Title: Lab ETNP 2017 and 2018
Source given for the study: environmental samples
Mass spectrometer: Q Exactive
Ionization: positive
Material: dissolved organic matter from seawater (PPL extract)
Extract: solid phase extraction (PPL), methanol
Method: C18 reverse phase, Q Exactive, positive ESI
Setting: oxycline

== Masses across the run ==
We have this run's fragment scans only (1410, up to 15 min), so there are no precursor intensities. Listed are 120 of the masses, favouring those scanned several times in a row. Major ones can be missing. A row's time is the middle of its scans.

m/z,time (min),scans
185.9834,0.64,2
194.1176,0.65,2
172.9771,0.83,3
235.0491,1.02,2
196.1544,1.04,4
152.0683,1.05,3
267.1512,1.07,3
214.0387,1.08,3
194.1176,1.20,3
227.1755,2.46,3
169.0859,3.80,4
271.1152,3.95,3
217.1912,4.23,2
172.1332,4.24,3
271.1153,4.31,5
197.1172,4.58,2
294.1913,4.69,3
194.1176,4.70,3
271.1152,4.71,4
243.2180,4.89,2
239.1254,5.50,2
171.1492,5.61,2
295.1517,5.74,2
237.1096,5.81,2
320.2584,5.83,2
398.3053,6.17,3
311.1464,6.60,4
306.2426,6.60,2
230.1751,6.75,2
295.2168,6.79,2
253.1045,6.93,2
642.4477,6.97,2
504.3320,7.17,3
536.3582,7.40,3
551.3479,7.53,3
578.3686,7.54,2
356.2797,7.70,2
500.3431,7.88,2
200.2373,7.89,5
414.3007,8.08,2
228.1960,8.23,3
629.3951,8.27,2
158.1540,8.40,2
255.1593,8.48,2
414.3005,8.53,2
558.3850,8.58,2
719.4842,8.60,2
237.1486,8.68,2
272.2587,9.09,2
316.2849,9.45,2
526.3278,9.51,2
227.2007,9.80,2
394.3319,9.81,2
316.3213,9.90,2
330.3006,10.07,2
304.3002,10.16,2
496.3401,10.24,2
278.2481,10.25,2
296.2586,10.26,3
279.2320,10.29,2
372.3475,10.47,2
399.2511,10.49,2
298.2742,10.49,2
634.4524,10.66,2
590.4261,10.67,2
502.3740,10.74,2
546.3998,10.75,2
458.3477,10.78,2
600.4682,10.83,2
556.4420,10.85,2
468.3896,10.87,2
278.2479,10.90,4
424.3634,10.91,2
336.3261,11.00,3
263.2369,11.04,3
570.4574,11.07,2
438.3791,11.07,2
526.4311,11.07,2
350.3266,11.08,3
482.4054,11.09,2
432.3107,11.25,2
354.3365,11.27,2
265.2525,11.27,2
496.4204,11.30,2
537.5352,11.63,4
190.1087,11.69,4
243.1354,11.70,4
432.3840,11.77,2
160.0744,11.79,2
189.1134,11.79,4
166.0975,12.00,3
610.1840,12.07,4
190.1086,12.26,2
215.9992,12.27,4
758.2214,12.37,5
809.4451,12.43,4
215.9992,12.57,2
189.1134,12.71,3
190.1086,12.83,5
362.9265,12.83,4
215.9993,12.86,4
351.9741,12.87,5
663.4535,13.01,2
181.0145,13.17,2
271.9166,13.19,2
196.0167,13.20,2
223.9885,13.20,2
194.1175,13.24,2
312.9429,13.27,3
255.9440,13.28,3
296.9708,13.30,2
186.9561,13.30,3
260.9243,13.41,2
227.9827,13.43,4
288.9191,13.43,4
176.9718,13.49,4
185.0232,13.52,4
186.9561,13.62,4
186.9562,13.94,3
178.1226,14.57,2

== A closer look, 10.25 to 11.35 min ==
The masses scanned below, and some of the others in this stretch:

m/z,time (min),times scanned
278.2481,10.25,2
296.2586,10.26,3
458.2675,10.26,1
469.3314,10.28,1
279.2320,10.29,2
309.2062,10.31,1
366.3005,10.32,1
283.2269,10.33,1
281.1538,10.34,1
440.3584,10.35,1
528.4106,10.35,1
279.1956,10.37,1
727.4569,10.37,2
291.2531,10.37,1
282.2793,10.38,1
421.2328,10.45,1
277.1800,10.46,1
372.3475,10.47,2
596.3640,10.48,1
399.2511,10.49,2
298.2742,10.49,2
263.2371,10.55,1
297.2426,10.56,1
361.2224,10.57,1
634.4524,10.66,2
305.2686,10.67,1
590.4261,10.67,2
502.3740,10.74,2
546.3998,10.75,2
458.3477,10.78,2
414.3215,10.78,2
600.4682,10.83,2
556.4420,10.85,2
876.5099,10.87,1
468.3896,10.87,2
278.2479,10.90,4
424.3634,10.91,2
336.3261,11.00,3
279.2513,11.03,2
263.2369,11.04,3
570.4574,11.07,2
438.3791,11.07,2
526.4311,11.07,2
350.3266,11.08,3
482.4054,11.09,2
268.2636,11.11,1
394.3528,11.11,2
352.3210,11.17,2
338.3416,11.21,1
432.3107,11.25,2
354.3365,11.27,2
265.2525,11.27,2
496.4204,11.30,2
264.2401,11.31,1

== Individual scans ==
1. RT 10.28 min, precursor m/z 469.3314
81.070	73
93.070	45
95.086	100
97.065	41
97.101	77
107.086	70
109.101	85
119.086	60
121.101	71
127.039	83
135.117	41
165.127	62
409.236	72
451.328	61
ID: Ion formula C30H45O4+; adduct and structure open.
Annotated peaks: 81.070 C6H9+; 93.070 C7H9+; 95.086 C7H11+; 97.065 C6H9O+; 97.101 C7H13+; 107.086 C8H11+; 109.101 C8H13+; 119.086 C9H11+; 121.101 C9H13+; 127.039 C6H7O3+; 135.117 C10H15+; 165.127 C11H17O+

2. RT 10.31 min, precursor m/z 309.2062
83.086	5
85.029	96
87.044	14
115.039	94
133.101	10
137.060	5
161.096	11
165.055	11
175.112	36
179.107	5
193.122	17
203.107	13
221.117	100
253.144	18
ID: Likely formula C18H28O4 ([M+H]+, ion C18H29O4+).
Annotated peaks: 83.086 C6H11+; 85.029 C4H5O2+; 87.044 C4H7O2+; 115.039 C5H7O3+ (C13H22O lost); 133.101 C10H13+ (C8H16O4 lost); 137.060 C8H9O2+ (C10H20O2 lost); 161.096 C11H13O+ (C7H16O3 lost); 165.055 C9H9O3+ (C9H20O lost); 175.112 C12H15O+ (C6H14O3 lost); 179.107 C11H15O2+ (C7H14O2 lost); 193.122 C12H17O2+ (C6H12O2 lost); 221.117 C13H17O3+ (C5H12O lost); 253.144 C14H21O4+ (C4H8 lost)

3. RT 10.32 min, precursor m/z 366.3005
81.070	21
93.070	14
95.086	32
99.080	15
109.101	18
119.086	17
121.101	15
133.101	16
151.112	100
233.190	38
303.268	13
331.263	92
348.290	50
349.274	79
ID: Ion formula C22H40NO3+; adduct and structure open.
Annotated peaks: 81.070 C6H9+; 93.070 C7H9+; 95.086 C7H11+; 99.080 C6H11O+; 109.101 C8H13+; 119.086 C9H11+; 121.101 C9H13+; 133.101 C10H13+; 151.112 C10H15O+; 233.190 C16H25O+ (C6H15NO2 lost); 303.268 C21H35O+ (CH5NO2 lost); 331.263 C22H35O2+ (H2O + NH3 lost); 348.290 C22H38NO2+ (H2O lost); 349.274 C22H37O3+ (NH3 lost)

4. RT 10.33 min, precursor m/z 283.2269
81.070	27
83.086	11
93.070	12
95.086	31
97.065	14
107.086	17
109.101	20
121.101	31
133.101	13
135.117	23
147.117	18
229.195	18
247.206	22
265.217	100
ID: Level 3: related to FA 18:2;O, with -CH2 (-14.0157 Da). Likely C17H30O3, observed as [M+H]+. Likely change: one CH2 fewer (demethylated form or lower homolog). The formula is firmer than the structure.
Annotated peaks: 81.070 C6H9+; 83.086 C6H11+; 93.070 C7H9+ (C10H22O3 lost); 95.086 C7H11+ (C10H20O3 lost); 97.065 C6H9O+ (C11H22O2 lost); 107.086 C8H11+ (C9H20O3 lost); 109.101 C8H13+ (C9H18O3 lost); 121.101 C9H13+ (C8H18O3 lost); 133.101 C10H13+; 135.117 C10H15+ (C7H16O3 lost); 147.117 C11H15+; 229.195 C17H25+ (3 H2O lost); 247.206 C17H27O+ (2 H2O lost); 265.217 C17H29O2+ (H2O lost)

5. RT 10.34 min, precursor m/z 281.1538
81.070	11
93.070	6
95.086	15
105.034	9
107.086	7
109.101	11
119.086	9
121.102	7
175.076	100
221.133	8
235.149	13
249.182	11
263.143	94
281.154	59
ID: Likely formula C19H20O2 ([M+H]+, ion C19H21O2+).
Annotated peaks: 81.070 C6H9+; 93.070 C7H9+ (C12H12O2 lost); 95.086 C7H11+ (C12H10O2 lost); 105.034 C7H5O+ (C12H16O lost); 107.086 C8H11+ (C11H10O2 lost); 109.101 C8H13+ (C11H8O2 lost); 119.086 C9H11+ (C10H10O2 lost); 121.102 C9H13+ (C10H8O2 lost); 175.076 C11H11O2+ (C8H10 lost); 221.133 C17H17+ (C2H4O2 lost); 235.149 C18H19+ (CH2O2 lost); 263.143 C19H19O+ (H2O lost); 281.154 C19H21O2+ precursor

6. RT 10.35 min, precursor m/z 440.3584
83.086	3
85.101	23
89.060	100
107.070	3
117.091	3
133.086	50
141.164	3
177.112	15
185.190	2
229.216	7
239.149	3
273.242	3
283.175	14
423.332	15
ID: Likely formula C22H46O7 ([M+NH4]+, ion C22H50NO7+). Class: Organooxygen compounds.
Chance of each structure for C22H46O7 [M+NH4]+: CCCCCCCCCCOCCOCCOCCOCCOCCOCCO: 0.45; CC(C)CCCCCCCOCCOCCOCCOCCOCCOCCO: 0.06; something else: 0.49
Annotated peaks: 85.101 C6H13+; 89.060 C4H9O2+; 133.086 C6H13O3+; 177.112 C8H17O4+; 229.216 C14H29O2+; 283.175 C12H27O7+ (C10H23N lost); 423.332 C22H47O7+ (NH3 lost)

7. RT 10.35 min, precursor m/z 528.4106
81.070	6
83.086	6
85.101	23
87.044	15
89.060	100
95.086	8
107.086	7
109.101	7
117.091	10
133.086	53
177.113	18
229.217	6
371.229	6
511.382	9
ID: Likely formula C26H54O9 ([M+NH4]+, ion C26H58NO9+). Class: Organooxygen compounds.
Chance of each structure for C26H54O9 [M+NH4]+: CCCCCCCCCCOCCOCCOCCOCCOCCOCCOCCOCCO: 0.46; CC(C)CCCCCCCOCCOCCOCCOCCOCCOCCOCCOCCO: 0.05; something else: 0.49
Annotated peaks: 81.070 C6H9+; 83.086 C6H11+; 85.101 C6H13+; 87.044 C4H7O2+; 89.060 C4H9O2+; 95.086 C7H11+; 107.086 C8H11+; 109.101 C8H13+; 117.091 C6H13O2+; 133.086 C6H13O3+; 177.113 C8H17O4+; 229.217 C14H29O2+; 371.229 C16H35O9+ (C10H23N lost)

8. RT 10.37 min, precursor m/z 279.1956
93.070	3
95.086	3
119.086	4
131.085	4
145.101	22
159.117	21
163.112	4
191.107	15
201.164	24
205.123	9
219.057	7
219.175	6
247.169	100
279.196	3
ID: Ion formula C17H27O3+; adduct and structure open.
Annotated peaks: 131.085 C10H11+ (C7H16O3 lost); 145.101 C11H13+ (C6H14O3 lost); 159.117 C12H15+ (C5H12O3 lost); 191.107 C12H15O2+ (C5H12O lost); 201.164 C15H21+ (C2H6O3 lost); 205.123 C13H17O2+ (C4H10O lost); 219.175 C15H23O+ (C2H4O2 lost); 247.169 C16H23O2+ (CH4O lost); 279.196 C17H27O3+ precursor

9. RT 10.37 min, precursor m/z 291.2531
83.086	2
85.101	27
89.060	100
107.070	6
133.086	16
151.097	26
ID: Likely formula C16H34O4 ([M+H]+, ion C16H35O4+). Class: Organooxygen compounds.
Annotated peaks: 85.101 C6H13+; 107.070 C4H11O3+ (C12H24O lost); 151.097 C6H15O4+ (C10H20 lost)

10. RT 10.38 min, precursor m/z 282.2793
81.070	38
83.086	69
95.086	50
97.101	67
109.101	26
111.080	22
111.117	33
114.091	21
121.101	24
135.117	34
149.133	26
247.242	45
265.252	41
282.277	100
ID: [M+H]+ of FA 18:1 amide, C18H35NO; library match, given at the level the spectrum supports. Belongs to fatty acid amide.
Annotated peaks: 81.070 C6H9+; 83.086 C6H11+ (C12H25NO lost); 95.086 C7H11+ (C11H25NO lost); 97.101 C7H13+ (C11H23NO lost); 109.101 C8H13+ (C10H23NO lost); 111.080 C7H11O+ (C11H25N lost); 111.117 C8H15+ (C10H21NO lost); 114.091 C6H12NO+ (C12H24 lost); 121.101 C9H13+; 135.117 C10H15+; 149.133 C11H17+; 247.242 C18H31+ (H2O + NH3 lost); 265.252 C18H33O+ (NH3 lost); 282.277 C18H36NO+ precursor

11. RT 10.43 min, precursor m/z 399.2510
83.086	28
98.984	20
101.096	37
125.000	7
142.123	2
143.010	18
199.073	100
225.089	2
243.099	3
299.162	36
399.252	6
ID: [M+H]+, C18H39O7P, CCCCOCCOP(=O)(OCCOCCCC)OCCOCCCC, Tri(butoxyethyl)phosphate [level 2]. Compound class: Organic acids and derivatives > Organic phosphoric acids and derivatives.
Annotated peaks: 83.086 C6H11+; 98.984 H4O4P+; 101.096 C6H13O+ (piece *CCOCCCC); 125.000 C2H6O4P+; 143.010 C2H8O5P+; 199.073 C6H16O5P+; 225.089 C8H18O5P+ (C10H22O2 lost); 243.099 C8H20O6P+ (C10H20O lost); 299.162 C12H28O6P+ (piece *OP(=O)(OCCOCCCC)OCCOCCCC); 399.252 C18H40O7P+ precursor

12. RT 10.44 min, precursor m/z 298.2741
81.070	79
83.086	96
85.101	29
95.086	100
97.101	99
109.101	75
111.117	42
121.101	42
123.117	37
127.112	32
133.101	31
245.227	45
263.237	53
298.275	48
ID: Ion formula C18H36NO2+; adduct and structure open. Class: Fatty Acyls.
Annotated peaks: 81.070 C6H9+; 83.086 C6H11+; 85.101 C6H13+; 95.086 C7H11+; 97.101 C7H13+; 109.101 C8H13+ (C10H23NO2 lost); 111.117 C8H15+ (C10H21NO2 lost); 121.101 C9H13+; 123.117 C9H15+ (C9H21NO2 lost); 127.112 C8H15O+ (C10H21NO lost); 133.101 C10H13+; 245.227 C18H29+ (2 H2O + NH3 lost); 263.237 C18H31O+ (H2O + NH3 lost); 298.275 C18H36NO2+ precursor

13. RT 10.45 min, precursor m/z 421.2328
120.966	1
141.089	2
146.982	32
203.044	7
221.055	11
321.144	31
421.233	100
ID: Comes out with scan 11, and the two masses fit one molecule, C18H39O7P, as [M+H]+ there and [M+Na]+ here. That would make the ion C18H39NaO7P+.
Chance of each structure for C18H39O7P [M+Na]+: Tri(butoxyethyl)phosphate, CCCCOCCOP(=O)(OCCOCCCC)OCCOCCCC: 0.17; something else: 0.83
Annotated peaks: 141.089 C6H14NaO2+; 146.982 C2H5NaO4P+; 203.044 C6H13NaO4P+; 221.055 C6H15NaO5P+; 321.144 C12H27NaO6P+ (C6H12O lost); 421.233 C18H39NaO7P+ precursor

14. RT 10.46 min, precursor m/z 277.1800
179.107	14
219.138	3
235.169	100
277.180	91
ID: Ion formula C17H25O3+; adduct and structure open.
Annotated peaks: 179.107 C11H15O2+ (C6H10O lost); 235.169 C15H23O2+ (C2H2O lost); 277.180 C17H25O3+ precursor

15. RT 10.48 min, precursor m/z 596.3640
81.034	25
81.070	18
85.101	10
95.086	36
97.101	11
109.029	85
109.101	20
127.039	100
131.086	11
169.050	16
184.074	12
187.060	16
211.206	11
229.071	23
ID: Likely formula C28H50O12 ([M+NH4]+, ion C28H54NO12+). Class: Saccharolipids.
Chance of each structure for C28H50O12 [M+NH4]+: Ustilipid F3, CCCCCCCCCCCCCC(=O)OC1C(OC(C)=O)C(CO)OC(OCC(O)C(O)CO)C1OC(C)=O: 0.07; CCCCCCCCCCCCCC(=O)OC1C(O)C(COC(C)=O)OC(OCC(O)C(O)CO)C1OC(C)=O (in silico): 0.03; something else: 0.90
Annotated peaks: 81.034 C5H5O+; 81.070 C6H9+; 85.101 C6H13+; 95.086 C7H11+; 97.101 C7H13+; 109.029 C6H5O2+; 109.101 C8H13+; 127.039 C6H7O3+; 131.086 C10H11+; 169.050 C8H9O4+; 187.060 C8H11O5+; 211.206 C14H27O+; 229.071 C10H13O6+

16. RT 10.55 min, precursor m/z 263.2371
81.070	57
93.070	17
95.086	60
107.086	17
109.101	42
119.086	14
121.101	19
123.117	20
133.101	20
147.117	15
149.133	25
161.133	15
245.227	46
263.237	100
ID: Ion formula C18H31O+; adduct and structure open. Class: Fatty Acyls.
Annotated peaks: 81.070 C6H9+ (C12H22O lost); 93.070 C7H9+ (C11H22O lost); 95.086 C7H11+ (C11H20O lost); 107.086 C8H11+ (C10H20O lost); 109.101 C8H13+ (C10H18O lost); 119.086 C9H11+ (C9H20O lost); 121.101 C9H13+ (C9H18O lost); 123.117 C9H15+ (C9H16O lost); 133.101 C10H13+ (C8H18O lost); 147.117 C11H15+ (C7H16O lost); 149.133 C11H17+ (C7H14O lost); 161.133 C12H17+ (C6H14O lost); 245.227 C18H29+ (H2O lost); 263.237 C18H31O+ precursor

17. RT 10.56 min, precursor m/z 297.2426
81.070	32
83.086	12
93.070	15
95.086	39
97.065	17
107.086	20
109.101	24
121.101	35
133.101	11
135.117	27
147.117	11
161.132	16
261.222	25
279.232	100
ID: Ion formula C18H33O3+; adduct and structure open.
Annotated peaks: 81.070 C6H9+; 83.086 C6H11+; 93.070 C7H9+; 95.086 C7H11+; 97.065 C6H9O+; 107.086 C8H11+ (C10H22O3 lost); 109.101 C8H13+ (C10H20O3 lost); 121.101 C9H13+ (C9H20O3 lost); 133.101 C10H13+; 135.117 C10H15+ (C8H18O3 lost); 147.117 C11H15+; 161.132 C12H17+; 261.222 C18H29O+ (2 H2O lost); 279.232 C18H31O2+ (H2O lost)

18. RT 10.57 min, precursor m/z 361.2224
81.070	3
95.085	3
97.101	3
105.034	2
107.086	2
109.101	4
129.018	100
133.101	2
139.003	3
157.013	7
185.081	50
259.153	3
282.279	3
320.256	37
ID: [M+H]+ of C18H32O7: Tributyl citrate, CCCCOC(=O)CC(O)(CC(=O)OCCCC)C(=O)OCCCC, or an isomer much like it. Class: Carboxylic acids and derivatives.
Chance of each structure for C18H32O7 [M+H]+: Tributyl citrate, CCCCOC(=O)CC(O)(CC(=O)OCCCC)C(=O)OCCCC: 0.47; dibutyl 2-(1-butylperoxyethenyl)-2-hydroxybutanedioate, C=C(OOCCCC)C(O)(CC(=O)OCCCC)C(=O)OCCCC: 0.11; CCCCOC(=O)CC(O)(CC(=O)OCC(C)C)C(=O)OCC(C)C: 0.07; tris(2-methylpropyl) 2-hydroxypropane-1,2,3-tricarboxylate, CC(C)COC(=O)CC(O)(CC(=O)OCC(C)C)C(=O)OCC(C)C: 0.06; something else: 0.29
Annotated peaks: 129.018 C5H5O4+; 157.013 C6H5O5+; 185.081 C9H13O4+ (C9H20O3 lost)

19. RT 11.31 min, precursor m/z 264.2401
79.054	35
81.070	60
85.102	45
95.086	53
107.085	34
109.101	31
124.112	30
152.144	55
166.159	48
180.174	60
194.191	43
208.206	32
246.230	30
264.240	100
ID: Ion formula C18H31O+; adduct and structure open. What was isolated is the M+1 isotope of that ion.

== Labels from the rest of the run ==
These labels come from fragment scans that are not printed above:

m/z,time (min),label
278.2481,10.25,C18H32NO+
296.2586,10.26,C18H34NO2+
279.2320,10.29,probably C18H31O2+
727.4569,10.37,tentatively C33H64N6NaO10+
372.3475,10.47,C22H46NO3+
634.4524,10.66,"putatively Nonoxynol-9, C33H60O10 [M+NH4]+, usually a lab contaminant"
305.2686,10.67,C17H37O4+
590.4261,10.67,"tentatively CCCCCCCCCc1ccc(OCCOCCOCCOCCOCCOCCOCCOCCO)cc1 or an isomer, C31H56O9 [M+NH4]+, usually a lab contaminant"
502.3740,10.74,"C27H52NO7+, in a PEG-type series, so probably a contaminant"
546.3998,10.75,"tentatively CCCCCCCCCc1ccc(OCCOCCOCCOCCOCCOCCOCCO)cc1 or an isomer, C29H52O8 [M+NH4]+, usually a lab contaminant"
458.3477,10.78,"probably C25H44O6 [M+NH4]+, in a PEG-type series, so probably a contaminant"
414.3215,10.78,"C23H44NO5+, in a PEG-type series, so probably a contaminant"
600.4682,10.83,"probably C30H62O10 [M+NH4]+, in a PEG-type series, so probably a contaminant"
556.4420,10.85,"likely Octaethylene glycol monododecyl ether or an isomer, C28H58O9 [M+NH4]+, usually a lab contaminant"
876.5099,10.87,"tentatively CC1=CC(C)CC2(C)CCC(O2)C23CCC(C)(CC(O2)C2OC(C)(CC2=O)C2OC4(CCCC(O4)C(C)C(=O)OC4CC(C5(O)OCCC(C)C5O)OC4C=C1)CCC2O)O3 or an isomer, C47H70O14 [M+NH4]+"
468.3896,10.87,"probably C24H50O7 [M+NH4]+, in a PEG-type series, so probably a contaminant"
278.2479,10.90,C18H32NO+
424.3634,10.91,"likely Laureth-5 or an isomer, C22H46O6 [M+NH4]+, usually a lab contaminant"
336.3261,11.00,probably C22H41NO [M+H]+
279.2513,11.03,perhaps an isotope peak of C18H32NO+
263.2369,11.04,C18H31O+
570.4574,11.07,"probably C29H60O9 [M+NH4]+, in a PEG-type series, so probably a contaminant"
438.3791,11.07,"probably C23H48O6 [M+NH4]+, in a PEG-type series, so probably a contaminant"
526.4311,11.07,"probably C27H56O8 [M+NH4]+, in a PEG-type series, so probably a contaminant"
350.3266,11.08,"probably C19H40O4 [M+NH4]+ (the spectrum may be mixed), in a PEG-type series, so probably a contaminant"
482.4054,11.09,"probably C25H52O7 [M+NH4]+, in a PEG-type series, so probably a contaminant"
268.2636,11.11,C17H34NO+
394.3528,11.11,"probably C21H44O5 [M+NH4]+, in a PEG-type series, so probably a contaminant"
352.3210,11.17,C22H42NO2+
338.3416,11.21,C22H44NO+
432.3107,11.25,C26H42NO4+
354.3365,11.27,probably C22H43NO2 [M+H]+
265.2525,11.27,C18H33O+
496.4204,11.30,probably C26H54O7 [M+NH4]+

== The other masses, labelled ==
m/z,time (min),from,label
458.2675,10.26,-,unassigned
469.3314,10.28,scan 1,C30H45O4+
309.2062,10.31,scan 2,probably C18H28O4 [M+H]+
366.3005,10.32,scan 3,C22H40NO3+
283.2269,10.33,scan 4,probably C17H30O3 [M+H]+
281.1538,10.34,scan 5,probably C19H20O2 [M+H]+
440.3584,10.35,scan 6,"probably C22H46O7 [M+NH4]+, in a PEG-type series, so probably a contaminant"
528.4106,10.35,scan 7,"probably C26H54O9 [M+NH4]+, in a PEG-type series, so probably a contaminant"
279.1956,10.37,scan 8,C17H27O3+
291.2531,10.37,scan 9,probably C16H34O4 [M+H]+
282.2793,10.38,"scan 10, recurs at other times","putatively FA 18:1 amide, C18H35NO [M+H]+, usually a lab contaminant (perhaps background, or a peak's tail)"
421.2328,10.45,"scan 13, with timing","probably [M+Na]+ of the molecule that gives 399.2511 (putatively Tri(butoxyethyl)phosphate), usually a lab contaminant"
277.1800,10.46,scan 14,C17H25O3+
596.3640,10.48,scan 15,probably C28H50O12 [M+NH4]+
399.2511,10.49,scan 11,"putatively Tri(butoxyethyl)phosphate, C18H39O7P [M+H]+, usually a lab contaminant"
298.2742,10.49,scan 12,C18H36NO2+
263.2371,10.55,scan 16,C18H31O+
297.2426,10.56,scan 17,C18H33O3+
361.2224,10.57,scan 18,"Tributyl citrate or an isomer, C18H32O7 [M+H]+, usually a lab contaminant"
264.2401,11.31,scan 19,perhaps an isotope peak of C18H31O+

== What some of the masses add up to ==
- At 10.49 min, 2 masses probably come from one molecule, putatively Tri(butoxyethyl)phosphate (C18H39O7P), usually a lab contaminant: 399.2511 [M+H]+ and 421.2328 [M+Na]+.